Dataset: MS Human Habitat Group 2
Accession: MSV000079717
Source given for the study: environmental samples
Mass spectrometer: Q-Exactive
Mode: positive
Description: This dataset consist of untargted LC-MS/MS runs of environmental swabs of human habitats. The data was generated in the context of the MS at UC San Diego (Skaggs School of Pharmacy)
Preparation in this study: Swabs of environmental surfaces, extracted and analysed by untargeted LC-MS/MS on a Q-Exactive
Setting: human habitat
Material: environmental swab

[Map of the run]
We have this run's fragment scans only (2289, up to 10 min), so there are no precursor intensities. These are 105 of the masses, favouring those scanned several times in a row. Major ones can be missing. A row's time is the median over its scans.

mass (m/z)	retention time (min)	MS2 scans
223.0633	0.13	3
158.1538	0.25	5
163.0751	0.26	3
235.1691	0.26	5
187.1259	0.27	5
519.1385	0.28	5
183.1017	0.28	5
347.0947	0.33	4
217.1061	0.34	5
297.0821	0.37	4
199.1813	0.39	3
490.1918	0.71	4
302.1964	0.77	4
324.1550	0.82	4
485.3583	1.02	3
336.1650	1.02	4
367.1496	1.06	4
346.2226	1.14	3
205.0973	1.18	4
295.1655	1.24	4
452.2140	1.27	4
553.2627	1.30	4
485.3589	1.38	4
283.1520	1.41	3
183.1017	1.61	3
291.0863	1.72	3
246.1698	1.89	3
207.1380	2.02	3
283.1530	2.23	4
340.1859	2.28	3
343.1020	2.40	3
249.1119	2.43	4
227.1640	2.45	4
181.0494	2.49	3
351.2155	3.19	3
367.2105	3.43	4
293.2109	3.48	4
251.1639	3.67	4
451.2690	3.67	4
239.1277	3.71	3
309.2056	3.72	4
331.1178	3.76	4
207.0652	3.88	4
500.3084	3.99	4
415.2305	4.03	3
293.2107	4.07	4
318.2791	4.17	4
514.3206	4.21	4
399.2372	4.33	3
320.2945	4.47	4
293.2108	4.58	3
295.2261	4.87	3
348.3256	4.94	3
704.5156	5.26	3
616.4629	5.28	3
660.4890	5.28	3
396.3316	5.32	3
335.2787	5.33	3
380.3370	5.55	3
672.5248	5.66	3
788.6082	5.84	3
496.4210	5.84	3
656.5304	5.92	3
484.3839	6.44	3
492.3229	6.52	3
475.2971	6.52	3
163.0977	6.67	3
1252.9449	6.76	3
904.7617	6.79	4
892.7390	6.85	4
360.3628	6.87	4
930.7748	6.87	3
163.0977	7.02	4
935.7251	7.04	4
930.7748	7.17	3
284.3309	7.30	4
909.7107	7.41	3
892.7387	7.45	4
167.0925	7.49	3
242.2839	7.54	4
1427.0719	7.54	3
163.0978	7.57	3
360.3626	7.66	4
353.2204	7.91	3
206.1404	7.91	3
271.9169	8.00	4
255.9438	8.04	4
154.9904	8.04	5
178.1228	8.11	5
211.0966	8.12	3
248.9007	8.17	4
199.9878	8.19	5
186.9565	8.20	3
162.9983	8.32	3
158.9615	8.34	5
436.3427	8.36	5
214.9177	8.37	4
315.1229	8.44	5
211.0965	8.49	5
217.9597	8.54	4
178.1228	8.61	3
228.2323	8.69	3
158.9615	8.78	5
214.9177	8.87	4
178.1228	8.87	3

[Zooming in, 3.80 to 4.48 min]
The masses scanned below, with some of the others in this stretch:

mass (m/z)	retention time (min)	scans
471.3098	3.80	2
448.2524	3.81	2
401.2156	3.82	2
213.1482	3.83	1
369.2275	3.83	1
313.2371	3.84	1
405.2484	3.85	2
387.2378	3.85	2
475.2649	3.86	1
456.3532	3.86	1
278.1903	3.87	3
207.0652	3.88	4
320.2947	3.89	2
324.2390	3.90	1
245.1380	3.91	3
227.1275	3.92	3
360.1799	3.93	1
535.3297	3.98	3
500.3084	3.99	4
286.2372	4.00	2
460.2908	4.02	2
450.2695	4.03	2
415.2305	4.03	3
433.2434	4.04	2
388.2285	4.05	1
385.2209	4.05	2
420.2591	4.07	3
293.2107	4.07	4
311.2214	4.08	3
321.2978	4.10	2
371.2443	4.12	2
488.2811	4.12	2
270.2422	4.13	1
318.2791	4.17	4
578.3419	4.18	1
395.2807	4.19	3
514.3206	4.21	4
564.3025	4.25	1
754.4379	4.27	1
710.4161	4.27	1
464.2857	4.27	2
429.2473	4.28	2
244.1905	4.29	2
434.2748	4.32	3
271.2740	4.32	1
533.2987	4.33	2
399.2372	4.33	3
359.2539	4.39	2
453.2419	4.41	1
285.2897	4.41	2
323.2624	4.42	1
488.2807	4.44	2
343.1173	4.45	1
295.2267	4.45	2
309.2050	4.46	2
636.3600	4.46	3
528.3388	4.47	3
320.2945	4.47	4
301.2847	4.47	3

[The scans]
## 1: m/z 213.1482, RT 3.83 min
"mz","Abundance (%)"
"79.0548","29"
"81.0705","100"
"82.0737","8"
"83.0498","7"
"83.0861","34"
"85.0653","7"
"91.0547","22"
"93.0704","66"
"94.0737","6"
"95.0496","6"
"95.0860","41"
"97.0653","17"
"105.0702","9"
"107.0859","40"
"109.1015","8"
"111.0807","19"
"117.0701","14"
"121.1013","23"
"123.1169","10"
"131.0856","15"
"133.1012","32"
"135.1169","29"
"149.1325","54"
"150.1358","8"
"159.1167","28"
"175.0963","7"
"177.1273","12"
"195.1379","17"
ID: Composition C12H21O3+; not identified further. (p = 1.00).
Assigned peaks:
  79.0548 C6H7+
  81.0705 C6H9+
  83.0498 C5H7O+
  83.0861 C6H11+
  85.0653 C5H9O+
  91.0547 C7H7+
  93.0704 C7H9+
  95.0496 C6H7O+
  95.0860 C7H11+
  97.0653 C6H9O+
  105.0702 C8H9+
  107.0859 C8H11+
  109.1015 C8H13+
  111.0807 C7H11O+
  117.0701 C9H9+
  121.1013 C9H13+ (loss of C3H8O3)
  123.1169 C9H15+ (loss of C3H6O3)
  131.0856 C10H11+
  135.1169 C10H15+ (loss of C2H6O3)
  149.1325 C11H17+ (loss of CH2O2 + H2O)
  159.1167 C12H15+ (loss of 3 H2O)
  177.1273 C12H17O+ (loss of 2 H2O)
  195.1379 C12H19O2+ (loss of H2O)

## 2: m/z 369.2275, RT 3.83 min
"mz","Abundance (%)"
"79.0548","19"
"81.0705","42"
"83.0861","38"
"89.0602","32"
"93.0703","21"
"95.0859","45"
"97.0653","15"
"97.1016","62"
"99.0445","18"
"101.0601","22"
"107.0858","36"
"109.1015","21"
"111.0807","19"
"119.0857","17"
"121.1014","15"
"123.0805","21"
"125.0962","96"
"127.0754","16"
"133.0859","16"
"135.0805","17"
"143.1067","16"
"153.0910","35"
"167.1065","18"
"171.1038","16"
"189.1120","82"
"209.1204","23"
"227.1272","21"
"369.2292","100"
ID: Composition C20H33O6+; not identified further. (p = 1.00).
Assigned peaks:
  79.0548 C6H7+
  81.0705 C6H9+
  83.0861 C6H11+
  89.0602 C4H9O2+
  93.0703 C7H9+
  95.0859 C7H11+
  97.0653 C6H9O+
  97.1016 C7H13+
  99.0445 C5H7O2+
  101.0601 C5H9O2+
  107.0858 C8H11+
  109.1015 C8H13+
  111.0807 C7H11O+
  119.0857 C9H11+
  121.1014 C9H13+
  123.0805 C8H11O+
  125.0962 C8H13O+
  127.0754 C7H11O2+
  135.0805 C9H11O+
  143.1067 C8H15O2+
  153.0910 C9H13O2+
  167.1065 C10H15O2+
  189.1120 C9H17O4+
  227.1272 C12H19O4+
  369.2292 C20H33O6+ precursor

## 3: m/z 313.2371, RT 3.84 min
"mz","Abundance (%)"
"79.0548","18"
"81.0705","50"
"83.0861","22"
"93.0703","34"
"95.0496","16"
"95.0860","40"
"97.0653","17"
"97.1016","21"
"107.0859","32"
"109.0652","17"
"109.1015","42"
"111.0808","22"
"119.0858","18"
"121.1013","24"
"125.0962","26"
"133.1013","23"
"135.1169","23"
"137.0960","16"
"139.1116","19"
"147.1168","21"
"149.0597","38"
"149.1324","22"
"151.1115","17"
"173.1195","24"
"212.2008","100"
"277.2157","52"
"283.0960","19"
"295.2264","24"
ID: Likely formula C18H32O4 ([M+H]+, ion C18H33O4+). (p = 0.72).
Assigned peaks:
  79.0548 C6H7+
  81.0705 C6H9+
  83.0861 C6H11+
  93.0703 C7H9+
  95.0496 C6H7O+
  95.0860 C7H11+
  97.0653 C6H9O+
  97.1016 C7H13+
  107.0859 C8H11+
  109.0652 C7H9O+
  109.1015 C8H13+
  111.0808 C7H11O+
  119.0858 C9H11+
  121.1013 C9H13+
  125.0962 C8H13O+
  135.1169 C10H15+
  137.0960 C9H13O+
  139.1116 C9H15O+
  147.1168 C11H15+
  149.0597 C9H9O2+
  149.1324 C11H17+
  151.1115 C10H15O+
  277.2157 C18H29O2+ (loss of 2 H2O)
  295.2264 C18H31O3+ (loss of H2O)

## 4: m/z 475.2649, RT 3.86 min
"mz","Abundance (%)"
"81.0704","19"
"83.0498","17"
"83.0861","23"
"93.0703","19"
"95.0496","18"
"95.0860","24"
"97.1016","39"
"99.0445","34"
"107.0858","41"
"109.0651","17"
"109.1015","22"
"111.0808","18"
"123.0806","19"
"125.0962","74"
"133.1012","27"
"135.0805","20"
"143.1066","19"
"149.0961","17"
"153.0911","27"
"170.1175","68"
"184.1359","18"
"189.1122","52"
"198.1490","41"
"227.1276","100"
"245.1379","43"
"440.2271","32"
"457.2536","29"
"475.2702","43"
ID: Precursor loses H2O to 457.2536, H2O + NH3 to 440.2271. Formula candidates: C22H39N2O9+, score 0.82. Top candidate: [M+H]+ of C22H38N2O9. Assuming C22H39N2O9+: peaks explained: 457.2536 C22H37N2O8+, 440.2271 C22H34NO8+, 245.1379 C12H21O5+, 227.1276 C12H19O4+, 198.1490 C11H20NO2+, 189.1122 C9H17O4+, 170.1175 C9H16NO2+, 153.0911 C9H13O2+, 149.0961 C10H13O+, 143.1066 C8H15O2+, 135.0805 C9H11O+, 125.0962 C8H13O+, 123.0806 C8H11O+, 111.0808 C7H11O+, 109.1015 C8H13+, 109.0651 C7H9O+, 107.0858 C8H11+, 99.0445 C5H7O2+, 97.1016 C7H13+, 95.0860 C7H11+, 95.0496 C6H7O+, 93.0703 C7H9+, 83.0861 C6H11+, 83.0498 C5H7O+, 81.0704 C6H9+. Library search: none.

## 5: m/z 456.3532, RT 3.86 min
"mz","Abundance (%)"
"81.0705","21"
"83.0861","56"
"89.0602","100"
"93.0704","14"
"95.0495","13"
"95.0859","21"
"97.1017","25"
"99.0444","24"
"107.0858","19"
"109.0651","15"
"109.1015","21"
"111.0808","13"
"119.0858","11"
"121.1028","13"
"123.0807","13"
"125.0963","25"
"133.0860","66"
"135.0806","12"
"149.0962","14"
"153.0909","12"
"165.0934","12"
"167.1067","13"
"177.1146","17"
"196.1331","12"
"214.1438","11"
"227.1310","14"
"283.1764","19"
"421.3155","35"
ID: Likely formula C22H46O8 ([M+NH4]+, ion C22H50NO8+). (p = 0.96).
Assigned peaks:
  81.0705 C6H9+
  83.0861 C6H11+
  89.0602 C4H9O2+
  93.0704 C7H9+
  95.0495 C6H7O+
  95.0859 C7H11+
  97.1017 C7H13+
  99.0444 C5H7O2+
  107.0858 C8H11+
  109.0651 C7H9O+
  109.1015 C8H13+
  111.0808 C7H11O+
  119.0858 C9H11+
  123.0807 C8H11O+
  125.0963 C8H13O+
  135.0806 C9H11O+
  149.0962 C10H13O+
  153.0909 C9H13O2+
  167.1067 C10H15O2+
  177.1146 C11H15NO+•
  196.1331 C11H18NO2+
  214.1438 C11H20NO3+
  283.1764 C12H27O7+
  421.3155 C22H45O7+ (loss of H2O + NH3)
Possible structures for C22H46O8 [M+NH4]+ (probability):
  CCCCCCCCC(O)COCCOCCOCCOCCOCCOCCO: 21%
  OCCCCCCCCCCOCCOCCOCCOCCOCCOCCO (in silico): 4%
  not listed: 75%

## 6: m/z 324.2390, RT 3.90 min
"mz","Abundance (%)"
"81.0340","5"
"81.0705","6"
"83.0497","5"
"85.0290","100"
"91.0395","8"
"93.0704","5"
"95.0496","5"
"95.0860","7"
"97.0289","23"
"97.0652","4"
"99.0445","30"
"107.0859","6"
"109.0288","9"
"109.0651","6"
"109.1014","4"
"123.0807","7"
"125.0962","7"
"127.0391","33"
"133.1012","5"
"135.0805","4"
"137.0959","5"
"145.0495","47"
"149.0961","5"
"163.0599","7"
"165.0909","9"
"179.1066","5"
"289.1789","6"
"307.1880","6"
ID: Low-mass fragments fit 123.0807 C8H11O+, 109.0651 C7H9O+, 109.0288 C6H5O2+, 107.0859 C8H11+, 99.0445 C5H7O2+, 97.0289 C5H5O2+, 95.0860 C7H11+, 95.0496 C6H7O+, 93.0704 C7H9+, 91.0395 C3H7O3+, 85.0290 C4H5O2+, 83.0497 C5H7O+, 81.0705 C6H9+. Formula: undetermined. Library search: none.

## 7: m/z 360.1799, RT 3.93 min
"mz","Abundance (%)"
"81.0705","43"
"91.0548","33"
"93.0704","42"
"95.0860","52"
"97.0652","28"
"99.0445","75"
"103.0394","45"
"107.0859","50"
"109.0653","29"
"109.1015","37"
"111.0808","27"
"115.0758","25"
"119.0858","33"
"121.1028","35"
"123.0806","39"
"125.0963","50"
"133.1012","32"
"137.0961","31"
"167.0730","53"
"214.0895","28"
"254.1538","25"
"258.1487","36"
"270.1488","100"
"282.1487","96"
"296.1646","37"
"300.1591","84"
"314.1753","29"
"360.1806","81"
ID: Likely formula C20H25NO5 ([M+H]+, ion C20H26NO5+). (p = 0.82).
Assigned peaks:
  81.0705 C6H9+
  91.0548 C7H7+
  93.0704 C7H9+
  95.0860 C7H11+
  97.0652 C6H9O+
  99.0445 C5H7O2+
  103.0394 C4H7O3+
  107.0859 C8H11+
  109.0653 C7H9O+
  109.1015 C8H13+
  111.0808 C7H11O+
  115.0758 C6H11O2+
  119.0858 C9H11+
  123.0806 C8H11O+
  125.0963 C8H13O+
  137.0961 C9H13O+
  167.0730 C12H9N+•
  254.1538 C17H20NO+
  258.1487 C16H20NO2+
  270.1488 C17H20NO2+ (loss of C3H6O3)
  282.1487 C18H20NO2+ (loss of C2H6O3)
  296.1646 C19H22NO2+ (loss of CH2O2 + H2O)
  300.1591 C18H22NO3+ (loss of C2H4O2)
  314.1753 C19H24NO3+ (loss of CH2O2)
  360.1806 C20H26NO5+ precursor

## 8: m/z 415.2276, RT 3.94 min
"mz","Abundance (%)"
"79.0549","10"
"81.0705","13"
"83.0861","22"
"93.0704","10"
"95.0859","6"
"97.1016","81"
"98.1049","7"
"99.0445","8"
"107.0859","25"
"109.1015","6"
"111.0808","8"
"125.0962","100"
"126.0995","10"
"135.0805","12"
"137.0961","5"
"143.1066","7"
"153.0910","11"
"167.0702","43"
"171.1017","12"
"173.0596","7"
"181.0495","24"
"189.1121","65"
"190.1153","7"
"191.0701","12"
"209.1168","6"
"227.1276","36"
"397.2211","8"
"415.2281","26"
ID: Low-mass fragments fit 171.1017 C9H15O3+, 137.0961 C9H13O+, 135.0805 C9H11O+, 125.0962 C8H13O+, 111.0808 C7H11O+, 109.1015 C8H13+, 107.0859 C8H11+, 99.0445 C5H7O2+, 97.1016 C7H13+, 95.0859 C7H11+, 93.0704 C7H9+, 83.0861 C6H11+, 81.0705 C6H9+, 79.0549 C6H7+. Formula: undetermined. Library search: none.

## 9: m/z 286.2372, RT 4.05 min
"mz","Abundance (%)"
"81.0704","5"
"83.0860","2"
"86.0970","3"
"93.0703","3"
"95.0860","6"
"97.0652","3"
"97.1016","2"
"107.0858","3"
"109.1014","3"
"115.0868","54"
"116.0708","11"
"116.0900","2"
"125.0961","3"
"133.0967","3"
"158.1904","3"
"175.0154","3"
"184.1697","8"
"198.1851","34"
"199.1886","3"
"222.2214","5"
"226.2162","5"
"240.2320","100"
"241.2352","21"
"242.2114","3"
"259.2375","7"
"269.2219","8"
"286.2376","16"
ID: Likely formula C16H31NO3 ([M+H]+, ion C16H32NO3+). (p = 0.78). Class: Carboxylic acids and derivatives.
Assigned peaks:
  81.0704 C6H9+
  95.0860 C7H11+
  116.0708 C5H10NO2+
  184.1697 C11H22NO+
  198.1851 C12H24NO+ (loss of C4H8O2)
  222.2214 C15H28N+ (loss of CH2O2 + H2O)
  226.2162 C14H28NO+ (loss of C2H4O2)
  240.2320 C15H30NO+ (loss of CH2O2)
  286.2376 C16H32NO3+ precursor

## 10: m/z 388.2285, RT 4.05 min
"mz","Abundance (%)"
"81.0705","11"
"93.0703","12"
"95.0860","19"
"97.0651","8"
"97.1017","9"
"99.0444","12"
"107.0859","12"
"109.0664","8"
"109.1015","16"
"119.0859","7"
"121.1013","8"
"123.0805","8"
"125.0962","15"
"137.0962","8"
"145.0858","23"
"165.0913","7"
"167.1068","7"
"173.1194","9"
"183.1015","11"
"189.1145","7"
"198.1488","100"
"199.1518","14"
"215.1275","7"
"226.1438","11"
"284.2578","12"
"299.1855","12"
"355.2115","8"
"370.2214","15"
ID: Low-mass fragments fit 137.0962 C9H13O+, 125.0962 C8H13O+, 123.0805 C8H11O+, 121.1013 C9H13+, 119.0859 C9H11+, 109.1015 C8H13+, 107.0859 C8H11+, 99.0444 C5H7O2+, 97.1017 C7H13+, 97.0651 C6H9O+, 95.0860 C7H11+, 93.0703 C7H9+, 81.0705 C6H9+. Formula: undetermined. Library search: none.

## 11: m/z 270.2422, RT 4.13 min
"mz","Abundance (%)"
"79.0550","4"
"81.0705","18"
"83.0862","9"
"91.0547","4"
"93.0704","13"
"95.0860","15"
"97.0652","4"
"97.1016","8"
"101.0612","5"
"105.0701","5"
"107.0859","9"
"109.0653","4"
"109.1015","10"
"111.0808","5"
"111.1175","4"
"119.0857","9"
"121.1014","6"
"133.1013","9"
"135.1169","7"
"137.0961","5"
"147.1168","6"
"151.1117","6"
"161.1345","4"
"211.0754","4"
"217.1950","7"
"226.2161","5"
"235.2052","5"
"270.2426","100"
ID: Ion formula probably C16H32NO2+. (p = 0.77).
Assigned peaks:
  79.0550 C6H7+
  81.0705 C6H9+
  83.0862 C6H11+
  91.0547 C7H7+
  93.0704 C7H9+
  95.0860 C7H11+
  97.0652 C6H9O+
  97.1016 C7H13+
  105.0701 C8H9+
  107.0859 C8H11+
  109.0653 C7H9O+
  109.1015 C8H13+
  111.0808 C7H11O+
  111.1175 C8H15+
  119.0857 C9H11+
  121.1014 C9H13+
  135.1169 C10H15+
  137.0961 C9H13O+
  147.1168 C11H15+
  217.1950 C16H25+ (loss of 2 H2O + NH3)
  226.2161 C14H28NO+ (loss of C2H4O)
  235.2052 C16H27O+ (loss of H2O + NH3)
  270.2426 C16H32NO2+ precursor

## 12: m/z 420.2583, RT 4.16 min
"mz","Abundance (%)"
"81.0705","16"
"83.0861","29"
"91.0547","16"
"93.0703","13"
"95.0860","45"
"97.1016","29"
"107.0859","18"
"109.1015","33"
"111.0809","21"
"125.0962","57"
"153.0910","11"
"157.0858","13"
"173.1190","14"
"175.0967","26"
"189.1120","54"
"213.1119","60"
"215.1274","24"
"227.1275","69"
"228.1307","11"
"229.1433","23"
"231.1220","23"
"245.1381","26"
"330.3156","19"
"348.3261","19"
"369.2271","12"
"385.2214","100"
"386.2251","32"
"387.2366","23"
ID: Ion formula probably C20H38NO8+.
Assigned peaks:
  81.0705 C6H9+
  83.0861 C6H11+
  91.0547 C7H7+
  93.0703 C7H9+
  95.0860 C7H11+
  97.1016 C7H13+
  107.0859 C8H11+
  109.1015 C8H13+
  111.0809 C7H11O+
  125.0962 C8H13O+
  153.0910 C9H13O2+
  157.0858 C8H13O3+
  173.1190 C12H15N+•
  175.0967 C8H15O4+
  189.1120 C9H17O4+
  213.1119 C11H17O4+
  215.1274 C11H19O4+
  227.1275 C12H19O4+
  229.1433 C12H21O4+
  231.1220 C11H19O5+
  245.1381 C12H21O5+
  385.2214 C20H33O7+ (loss of H2O + NH3)

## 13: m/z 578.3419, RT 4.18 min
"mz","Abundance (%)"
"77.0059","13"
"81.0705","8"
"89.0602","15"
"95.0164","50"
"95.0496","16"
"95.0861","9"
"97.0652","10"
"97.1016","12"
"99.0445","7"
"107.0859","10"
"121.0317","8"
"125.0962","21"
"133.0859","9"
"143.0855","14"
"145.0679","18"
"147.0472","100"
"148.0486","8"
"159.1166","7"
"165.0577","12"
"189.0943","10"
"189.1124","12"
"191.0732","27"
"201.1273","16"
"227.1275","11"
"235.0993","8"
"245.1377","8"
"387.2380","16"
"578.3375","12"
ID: Low-mass fragments fit 159.1166 C12H15+, 143.0855 C11H11+, 125.0962 C8H13O+, 107.0859 C8H11+, 99.0445 C5H7O2+, 97.1016 C7H13+, 97.0652 C6H9O+, 95.0861 C7H11+, 95.0496 C6H7O+, 89.0602 C4H9O2+, 81.0705 C6H9+. Formula: undetermined. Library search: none.

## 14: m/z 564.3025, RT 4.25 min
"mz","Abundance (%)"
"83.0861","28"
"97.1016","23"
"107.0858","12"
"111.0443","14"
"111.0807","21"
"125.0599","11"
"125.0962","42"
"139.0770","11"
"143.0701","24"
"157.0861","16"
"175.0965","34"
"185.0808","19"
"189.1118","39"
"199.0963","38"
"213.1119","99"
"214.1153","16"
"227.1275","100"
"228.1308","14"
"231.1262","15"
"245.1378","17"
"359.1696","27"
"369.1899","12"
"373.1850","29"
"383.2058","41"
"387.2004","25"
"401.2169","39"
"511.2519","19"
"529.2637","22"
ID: Likely formula C26H42O12 ([M+NH4]+, ion C26H46NO12+). (p = 0.80).
Assigned peaks:
  83.0861 C6H11+
  97.1016 C7H13+
  107.0858 C8H11+
  111.0443 C6H7O2+
  111.0807 C7H11O+
  125.0599 C7H9O2+
  125.0962 C8H13O+
  143.0701 C7H11O3+
  157.0861 C8H13O3+
  175.0965 C8H15O4+
  185.0808 C9H13O4+
  189.1118 C9H17O4+
  199.0963 C10H15O4+
  213.1119 C11H17O4+
  227.1275 C12H19O4+
  231.1262 C14H17NO2+•
  245.1378 C12H21O5+
  359.1696 C17H27O8+
  369.1899 C19H29O7+
  373.1850 C18H29O8+
  383.2058 C20H31O7+
  387.2004 C19H31O8+
  401.2169 C20H33O8+
  511.2519 C26H39O10+ (loss of 2 H2O + NH3)
  529.2637 C26H41O11+ (loss of H2O + NH3)

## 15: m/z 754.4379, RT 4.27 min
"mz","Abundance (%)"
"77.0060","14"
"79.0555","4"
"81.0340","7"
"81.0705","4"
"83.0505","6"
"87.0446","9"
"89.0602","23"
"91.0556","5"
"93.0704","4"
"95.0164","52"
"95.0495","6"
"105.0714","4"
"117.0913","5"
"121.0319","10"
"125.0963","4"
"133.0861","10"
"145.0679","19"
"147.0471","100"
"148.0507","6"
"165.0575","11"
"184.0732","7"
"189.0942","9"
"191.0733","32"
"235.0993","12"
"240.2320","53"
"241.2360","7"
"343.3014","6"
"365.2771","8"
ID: Low-mass fragments fit 95.0495 C6H7O+, 89.0602 C4H9O2+, 87.0446 C4H7O2+, 81.0340 C5H5O+. Commonly read as 89.0602 (polyethylene glycol unit), though other structures fit. Formula: undetermined. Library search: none.

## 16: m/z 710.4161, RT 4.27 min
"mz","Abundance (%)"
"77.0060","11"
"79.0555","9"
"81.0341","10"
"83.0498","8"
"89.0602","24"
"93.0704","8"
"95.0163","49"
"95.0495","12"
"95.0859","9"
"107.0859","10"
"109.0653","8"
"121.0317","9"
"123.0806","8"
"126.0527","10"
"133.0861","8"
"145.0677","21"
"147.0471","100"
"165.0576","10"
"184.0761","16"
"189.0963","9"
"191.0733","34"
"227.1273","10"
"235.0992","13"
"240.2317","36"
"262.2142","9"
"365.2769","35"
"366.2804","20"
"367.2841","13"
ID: Low-mass fragments fit 123.0806 C8H11O+, 109.0653 C7H9O+, 107.0859 C8H11+, 95.0859 C7H11+, 95.0495 C6H7O+, 93.0704 C7H9+, 89.0602 C4H9O2+, 83.0498 C5H7O+, 81.0341 C5H5O+. Commonly read as 89.0602 (polyethylene glycol unit), though other structures fit. Formula: undetermined. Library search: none.

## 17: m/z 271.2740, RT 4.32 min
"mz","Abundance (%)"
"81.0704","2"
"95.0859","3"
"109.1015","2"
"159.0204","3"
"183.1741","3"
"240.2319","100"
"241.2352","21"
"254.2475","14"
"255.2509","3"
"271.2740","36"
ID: Tentatively N-[3-(methylamino)propyl]dodecanamide, CCCCCCCCCCCC(=O)NCCCNC or a related isomer (C16H34N2O, [M+H]+). (p = 0.65).
Assigned peaks:
  240.2319 C15H30NO+ (loss of CH5N)
  254.2475 C16H32NO+ (loss of NH3)
  271.2740 C16H35N2O+ precursor

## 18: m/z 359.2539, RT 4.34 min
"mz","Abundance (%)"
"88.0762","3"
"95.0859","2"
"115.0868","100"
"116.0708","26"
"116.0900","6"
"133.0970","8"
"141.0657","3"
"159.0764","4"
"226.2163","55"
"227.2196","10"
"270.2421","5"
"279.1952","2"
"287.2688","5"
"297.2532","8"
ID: Formula candidates: C18H35N2O5+, score 0.54. Top candidate: [M+H]+ of C18H34N2O5. Assuming C18H35N2O5+: assigned ions: 297.2532 C17H33N2O2+, 287.2688 C16H35N2O2+, 270.2421 C16H32NO2+, 226.2163 C14H28NO+, 159.0764 C6H11N2O3+, 116.0708 C5H10NO2+, 115.0868 C5H11N2O+. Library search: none.

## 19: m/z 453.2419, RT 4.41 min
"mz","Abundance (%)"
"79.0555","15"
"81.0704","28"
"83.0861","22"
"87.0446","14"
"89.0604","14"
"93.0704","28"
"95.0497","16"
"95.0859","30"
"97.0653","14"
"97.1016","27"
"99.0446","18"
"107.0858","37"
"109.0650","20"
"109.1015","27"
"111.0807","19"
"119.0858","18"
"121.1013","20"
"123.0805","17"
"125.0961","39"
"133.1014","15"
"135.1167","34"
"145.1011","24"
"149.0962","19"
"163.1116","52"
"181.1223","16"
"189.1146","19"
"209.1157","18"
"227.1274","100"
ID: The ion at 227.1274 would be the monomer if this is a proton-bound dimer. Low-mass fragments fit 149.0962 C10H13O+, 145.1011 C11H13+, 135.1167 C10H15+, 125.0961 C8H13O+, 123.0805 C8H11O+, 121.1013 C9H13+, 119.0858 C9H11+, 111.0807 C7H11O+, 109.1015 C8H13+, 109.0650 C7H9O+, 107.0858 C8H11+, 99.0446 C5H7O2+, 97.1016 C7H13+, 97.0653 C6H9O+, 95.0859 C7H11+, 95.0497 C6H7O+, 93.0704 C7H9+, 89.0604 C4H9O2+, 87.0446 C4H7O2+, 83.0861 C6H11+, 81.0704 C6H9+. Formula candidates: C23H37N2O5S+, score 0.24. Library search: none.

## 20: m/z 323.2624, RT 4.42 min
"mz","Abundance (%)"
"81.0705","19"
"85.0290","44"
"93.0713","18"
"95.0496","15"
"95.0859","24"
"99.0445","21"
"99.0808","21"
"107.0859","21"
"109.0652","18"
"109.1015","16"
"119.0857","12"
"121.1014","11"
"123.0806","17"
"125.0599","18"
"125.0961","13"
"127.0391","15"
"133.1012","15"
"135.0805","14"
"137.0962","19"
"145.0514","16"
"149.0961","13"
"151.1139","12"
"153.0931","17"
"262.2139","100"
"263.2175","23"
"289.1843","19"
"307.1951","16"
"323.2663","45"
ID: Low-mass fragments fit 123.0806 C8H11O+, 121.1014 C9H13+, 119.0857 C9H11+, 109.1015 C8H13+, 109.0652 C7H9O+, 107.0859 C8H11+, 99.0808 C6H11O+, 99.0445 C5H7O2+, 95.0859 C7H11+, 95.0496 C6H7O+, 85.0290 C4H5O2+, 81.0705 C6H9+. Formula: undetermined. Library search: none.

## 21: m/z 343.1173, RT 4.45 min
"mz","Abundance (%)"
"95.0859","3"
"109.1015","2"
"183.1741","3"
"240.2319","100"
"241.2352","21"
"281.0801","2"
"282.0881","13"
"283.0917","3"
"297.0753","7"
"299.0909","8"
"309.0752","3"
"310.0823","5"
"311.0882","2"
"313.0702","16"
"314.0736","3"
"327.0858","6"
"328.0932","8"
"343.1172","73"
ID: Likely formula C19H18O6 ([M+H]+, ion C19H19O6+). Some main peaks are unassigned, so the spectrum may be mixed.

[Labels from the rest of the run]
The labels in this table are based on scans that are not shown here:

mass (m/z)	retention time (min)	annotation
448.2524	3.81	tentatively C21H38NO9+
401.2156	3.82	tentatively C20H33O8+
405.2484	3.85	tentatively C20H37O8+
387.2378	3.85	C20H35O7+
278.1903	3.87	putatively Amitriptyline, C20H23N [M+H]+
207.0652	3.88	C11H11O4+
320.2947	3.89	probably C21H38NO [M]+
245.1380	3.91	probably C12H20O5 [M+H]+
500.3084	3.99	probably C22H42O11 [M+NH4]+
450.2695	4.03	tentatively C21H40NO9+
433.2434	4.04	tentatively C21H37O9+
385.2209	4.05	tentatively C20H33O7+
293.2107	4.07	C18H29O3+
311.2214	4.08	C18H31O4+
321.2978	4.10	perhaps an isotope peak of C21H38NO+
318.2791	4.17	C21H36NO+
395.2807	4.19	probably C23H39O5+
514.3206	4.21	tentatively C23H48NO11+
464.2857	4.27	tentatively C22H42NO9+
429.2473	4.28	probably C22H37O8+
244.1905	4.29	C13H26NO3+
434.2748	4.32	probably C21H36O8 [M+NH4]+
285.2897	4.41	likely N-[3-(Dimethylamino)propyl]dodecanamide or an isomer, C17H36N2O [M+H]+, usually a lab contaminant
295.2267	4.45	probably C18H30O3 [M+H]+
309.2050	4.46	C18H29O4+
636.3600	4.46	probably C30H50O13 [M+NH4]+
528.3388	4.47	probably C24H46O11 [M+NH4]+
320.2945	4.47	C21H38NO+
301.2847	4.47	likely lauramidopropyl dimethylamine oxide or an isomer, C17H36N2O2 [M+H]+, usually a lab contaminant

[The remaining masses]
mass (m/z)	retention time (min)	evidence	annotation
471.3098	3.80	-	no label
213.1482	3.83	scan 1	C12H21O3+
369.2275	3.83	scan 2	C20H33O6+
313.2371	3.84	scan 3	probably C18H32O4 [M+H]+
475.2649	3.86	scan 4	no label
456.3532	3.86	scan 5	probably C22H46O8 [M+NH4]+
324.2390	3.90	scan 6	no label
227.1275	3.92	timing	probably [M+H-H2O]+ of the molecule that gives 245.1380 (C12H20O5)
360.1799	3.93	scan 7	probably C20H25NO5 [M+H]+
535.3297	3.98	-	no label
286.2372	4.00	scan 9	probably C16H31NO3 [M+H]+
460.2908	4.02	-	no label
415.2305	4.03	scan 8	no label
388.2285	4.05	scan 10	no label
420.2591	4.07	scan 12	tentatively C20H38NO8+
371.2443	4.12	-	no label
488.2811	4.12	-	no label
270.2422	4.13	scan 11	tentatively C16H32NO2+
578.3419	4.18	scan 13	no label
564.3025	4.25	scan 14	probably C26H42O12 [M+NH4]+
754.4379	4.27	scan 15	no label
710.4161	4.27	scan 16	no label
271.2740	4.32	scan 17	tentatively N-[3-(methylamino)propyl]dodecanamide or an isomer, C16H34N2O [M+H]+, usually a lab contaminant
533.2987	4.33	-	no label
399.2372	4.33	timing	probably [M+H-H2O]+ of the molecule that gives 434.2748 (C21H36O8)
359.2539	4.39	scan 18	no label
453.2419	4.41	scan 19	no label
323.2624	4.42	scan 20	no label
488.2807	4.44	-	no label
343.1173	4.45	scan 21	probably C19H18O6 [M+H]+ (the spectrum may be mixed)

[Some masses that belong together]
- At 3.91 min, 2 masses probably come from one molecule, C12H20O5: 245.1380 [M+H]+ and 227.1275 [M+H-H2O]+.
- At 4.32 min, 2 masses probably come from one molecule, C21H36O8: 434.2748 [M+NH4]+ and 399.2372 [M+H-H2O]+.